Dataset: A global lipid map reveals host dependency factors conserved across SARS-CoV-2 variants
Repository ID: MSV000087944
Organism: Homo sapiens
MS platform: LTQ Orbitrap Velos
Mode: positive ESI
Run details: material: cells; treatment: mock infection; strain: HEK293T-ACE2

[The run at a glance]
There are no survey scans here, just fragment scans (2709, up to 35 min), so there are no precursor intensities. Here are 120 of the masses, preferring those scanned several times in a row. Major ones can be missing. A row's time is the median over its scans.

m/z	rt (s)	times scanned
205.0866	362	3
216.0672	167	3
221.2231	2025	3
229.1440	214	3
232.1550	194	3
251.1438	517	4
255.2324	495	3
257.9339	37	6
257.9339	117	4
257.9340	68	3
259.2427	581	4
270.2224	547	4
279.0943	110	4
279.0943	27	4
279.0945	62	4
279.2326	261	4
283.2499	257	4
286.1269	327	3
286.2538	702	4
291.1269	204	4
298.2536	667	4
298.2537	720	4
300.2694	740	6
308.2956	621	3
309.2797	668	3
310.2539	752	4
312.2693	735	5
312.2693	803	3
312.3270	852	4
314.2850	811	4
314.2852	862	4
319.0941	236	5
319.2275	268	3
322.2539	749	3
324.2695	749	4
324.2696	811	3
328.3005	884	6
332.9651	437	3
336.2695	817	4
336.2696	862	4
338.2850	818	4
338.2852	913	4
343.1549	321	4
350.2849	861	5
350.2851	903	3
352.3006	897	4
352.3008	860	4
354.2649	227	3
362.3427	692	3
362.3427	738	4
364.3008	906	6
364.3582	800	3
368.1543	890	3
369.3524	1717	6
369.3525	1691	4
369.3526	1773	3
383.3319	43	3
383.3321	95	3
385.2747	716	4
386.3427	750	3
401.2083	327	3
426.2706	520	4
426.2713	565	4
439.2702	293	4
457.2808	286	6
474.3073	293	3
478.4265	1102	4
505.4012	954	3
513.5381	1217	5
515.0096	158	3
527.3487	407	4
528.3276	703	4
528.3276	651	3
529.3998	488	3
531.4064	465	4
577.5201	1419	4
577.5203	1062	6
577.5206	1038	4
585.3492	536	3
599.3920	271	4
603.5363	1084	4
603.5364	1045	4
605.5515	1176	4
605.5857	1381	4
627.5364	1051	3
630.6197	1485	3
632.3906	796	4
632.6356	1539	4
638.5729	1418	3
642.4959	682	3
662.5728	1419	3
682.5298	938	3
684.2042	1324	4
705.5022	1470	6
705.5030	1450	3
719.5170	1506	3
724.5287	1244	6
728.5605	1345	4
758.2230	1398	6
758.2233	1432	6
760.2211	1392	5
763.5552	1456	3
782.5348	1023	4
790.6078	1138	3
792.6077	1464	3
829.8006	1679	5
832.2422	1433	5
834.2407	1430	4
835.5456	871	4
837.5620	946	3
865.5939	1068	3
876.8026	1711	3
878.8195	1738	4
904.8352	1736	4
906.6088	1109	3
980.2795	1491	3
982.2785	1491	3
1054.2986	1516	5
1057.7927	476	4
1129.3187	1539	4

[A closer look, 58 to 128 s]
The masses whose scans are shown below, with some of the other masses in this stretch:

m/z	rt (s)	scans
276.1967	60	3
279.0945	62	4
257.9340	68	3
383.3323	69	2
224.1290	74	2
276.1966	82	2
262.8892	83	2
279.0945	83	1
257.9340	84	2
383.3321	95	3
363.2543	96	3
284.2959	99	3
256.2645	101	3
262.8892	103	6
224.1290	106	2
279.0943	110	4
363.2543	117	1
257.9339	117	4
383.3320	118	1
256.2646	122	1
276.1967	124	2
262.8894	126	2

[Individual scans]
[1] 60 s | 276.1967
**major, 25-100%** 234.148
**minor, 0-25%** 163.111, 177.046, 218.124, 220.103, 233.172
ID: The ion is C17H26NO2+.

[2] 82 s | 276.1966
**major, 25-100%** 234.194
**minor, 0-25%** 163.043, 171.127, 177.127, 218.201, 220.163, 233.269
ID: Best ion formula, uncertain: C17H26NO2+. Some main peaks are unassigned, so the spectrum may be mixed.

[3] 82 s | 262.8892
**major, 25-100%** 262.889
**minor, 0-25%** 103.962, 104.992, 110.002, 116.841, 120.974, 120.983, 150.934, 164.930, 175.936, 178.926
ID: Likely inorganic or metal-containing ion.

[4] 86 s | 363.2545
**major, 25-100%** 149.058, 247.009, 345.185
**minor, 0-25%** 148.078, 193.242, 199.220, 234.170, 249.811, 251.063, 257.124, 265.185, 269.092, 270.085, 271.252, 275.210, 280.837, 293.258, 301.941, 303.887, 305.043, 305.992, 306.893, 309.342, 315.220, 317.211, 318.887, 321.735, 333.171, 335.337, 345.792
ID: The ion is C22H35O4+. A better scan would help confirm this. Some main peaks are unassigned, so the spectrum may be mixed.

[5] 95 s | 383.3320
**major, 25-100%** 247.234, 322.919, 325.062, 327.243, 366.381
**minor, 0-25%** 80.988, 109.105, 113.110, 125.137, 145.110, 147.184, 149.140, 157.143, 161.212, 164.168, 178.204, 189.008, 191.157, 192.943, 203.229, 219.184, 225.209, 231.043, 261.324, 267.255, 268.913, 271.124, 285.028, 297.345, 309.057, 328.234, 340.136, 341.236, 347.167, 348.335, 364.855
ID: Best ion formula, uncertain: C27H43O+. A better scan would help confirm this. Some main peaks are unassigned, so the spectrum may be mixed.

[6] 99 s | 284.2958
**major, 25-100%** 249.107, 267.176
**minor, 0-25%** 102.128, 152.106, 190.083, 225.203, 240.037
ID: Best ion formula, uncertain: C18H38NO+. Some main peaks are unassigned, so the spectrum may be mixed.

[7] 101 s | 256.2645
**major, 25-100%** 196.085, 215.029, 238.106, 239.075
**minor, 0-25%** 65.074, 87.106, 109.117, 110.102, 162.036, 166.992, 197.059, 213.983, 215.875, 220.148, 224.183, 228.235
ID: Best ion formula, uncertain: C16H34NO+. A better scan would help confirm this. Some main peaks are unassigned, so the spectrum may be mixed.

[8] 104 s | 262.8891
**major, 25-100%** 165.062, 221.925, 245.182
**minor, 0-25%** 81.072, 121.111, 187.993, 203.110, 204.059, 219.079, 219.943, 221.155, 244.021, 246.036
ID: Likely inorganic or metal-containing ion. A better scan would help confirm this.

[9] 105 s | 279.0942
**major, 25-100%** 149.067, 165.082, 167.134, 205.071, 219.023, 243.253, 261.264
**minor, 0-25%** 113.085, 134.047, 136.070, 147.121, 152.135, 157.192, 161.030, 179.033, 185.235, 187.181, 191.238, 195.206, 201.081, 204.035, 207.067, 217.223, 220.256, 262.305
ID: Best ion formula, uncertain: C8H15N4O7+. Some main peaks are unassigned, so the spectrum may be mixed.

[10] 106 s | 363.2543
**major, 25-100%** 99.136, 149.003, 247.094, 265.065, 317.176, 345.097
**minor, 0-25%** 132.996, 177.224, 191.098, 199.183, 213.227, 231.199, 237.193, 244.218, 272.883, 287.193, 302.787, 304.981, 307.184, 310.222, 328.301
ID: The ion is C22H35O4+. A better scan would help confirm this. Some main peaks are unassigned, so the spectrum may be mixed.

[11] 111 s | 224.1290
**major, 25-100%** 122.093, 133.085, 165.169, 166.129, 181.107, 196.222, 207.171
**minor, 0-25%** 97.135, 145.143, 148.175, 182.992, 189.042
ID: Best ion formula, uncertain: C12H18NO3+. A better scan would help confirm this. Some main peaks are unassigned, so the spectrum may be mixed.

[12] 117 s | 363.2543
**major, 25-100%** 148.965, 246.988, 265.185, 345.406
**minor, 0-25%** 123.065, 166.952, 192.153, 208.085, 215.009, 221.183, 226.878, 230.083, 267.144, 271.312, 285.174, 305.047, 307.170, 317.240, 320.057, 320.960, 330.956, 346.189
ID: Best ion formula, uncertain: C22H35O4+. A better scan would help confirm this. Some main peaks are unassigned, so the spectrum may be mixed.

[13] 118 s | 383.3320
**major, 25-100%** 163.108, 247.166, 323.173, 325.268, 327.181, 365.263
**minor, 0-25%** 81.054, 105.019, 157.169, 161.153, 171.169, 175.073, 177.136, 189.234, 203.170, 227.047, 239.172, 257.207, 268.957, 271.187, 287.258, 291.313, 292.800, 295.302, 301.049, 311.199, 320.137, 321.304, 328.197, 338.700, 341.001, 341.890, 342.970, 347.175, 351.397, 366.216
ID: Best ion formula, uncertain: C27H43O+. A better scan would help confirm this. Some main peaks are unassigned, so the spectrum may be mixed.

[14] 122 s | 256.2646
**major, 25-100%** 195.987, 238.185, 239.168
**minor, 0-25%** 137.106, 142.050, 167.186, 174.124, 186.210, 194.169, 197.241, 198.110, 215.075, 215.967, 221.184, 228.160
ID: Best ion formula, uncertain: C16H34NO+. A better scan would help confirm this. Some main peaks are unassigned, so the spectrum may be mixed.

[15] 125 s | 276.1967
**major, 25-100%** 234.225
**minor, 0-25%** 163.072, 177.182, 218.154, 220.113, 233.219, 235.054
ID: The ion is C17H26NO2+. A better scan would help confirm this. Some main peaks are unassigned, so the spectrum may be mixed.

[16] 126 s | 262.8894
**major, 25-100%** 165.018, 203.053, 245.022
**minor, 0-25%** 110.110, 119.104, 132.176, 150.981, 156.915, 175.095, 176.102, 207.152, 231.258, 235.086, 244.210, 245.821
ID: Likely inorganic or metal-containing ion. A better scan would help confirm this.

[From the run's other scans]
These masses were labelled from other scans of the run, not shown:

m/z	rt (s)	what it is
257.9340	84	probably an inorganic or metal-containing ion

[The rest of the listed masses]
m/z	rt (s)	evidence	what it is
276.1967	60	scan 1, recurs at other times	probably C17H26NO2+ (perhaps background, or a peak's tail)
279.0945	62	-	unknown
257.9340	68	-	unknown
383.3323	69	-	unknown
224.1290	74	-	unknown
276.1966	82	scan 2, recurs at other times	tentatively C17H26NO2+ (the spectrum may be mixed) (perhaps background, or a peak's tail)
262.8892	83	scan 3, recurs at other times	probably an inorganic or metal-containing ion (perhaps background, or a peak's tail)
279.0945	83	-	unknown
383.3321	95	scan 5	tentatively C27H43O+ (the spectrum may be mixed)
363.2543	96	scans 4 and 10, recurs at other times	probably C22H35O4+ (the spectrum may be mixed) (perhaps background, or a peak's tail)
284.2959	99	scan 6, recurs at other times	tentatively C18H38NO+ (the spectrum may be mixed) (perhaps background, or a peak's tail)
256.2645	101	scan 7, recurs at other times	tentatively C16H34NO+ (the spectrum may be mixed) (perhaps background, or a peak's tail)
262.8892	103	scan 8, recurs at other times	probably an inorganic or metal-containing ion (perhaps background, or a peak's tail)
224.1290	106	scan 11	tentatively C12H18NO3+ (the spectrum may be mixed)
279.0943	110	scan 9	tentatively C8H15N4O7+ (the spectrum may be mixed)
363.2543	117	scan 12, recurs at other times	tentatively C22H35O4+ (the spectrum may be mixed) (perhaps background, or a peak's tail)
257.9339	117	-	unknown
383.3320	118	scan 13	tentatively C27H43O+ (the spectrum may be mixed)
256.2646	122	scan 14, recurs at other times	tentatively C16H34NO+ (the spectrum may be mixed) (perhaps background, or a peak's tail)
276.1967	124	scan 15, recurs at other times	probably C17H26NO2+ (the spectrum may be mixed) (perhaps background, or a peak's tail)
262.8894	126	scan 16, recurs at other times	probably an inorganic or metal-containing ion (perhaps background, or a peak's tail)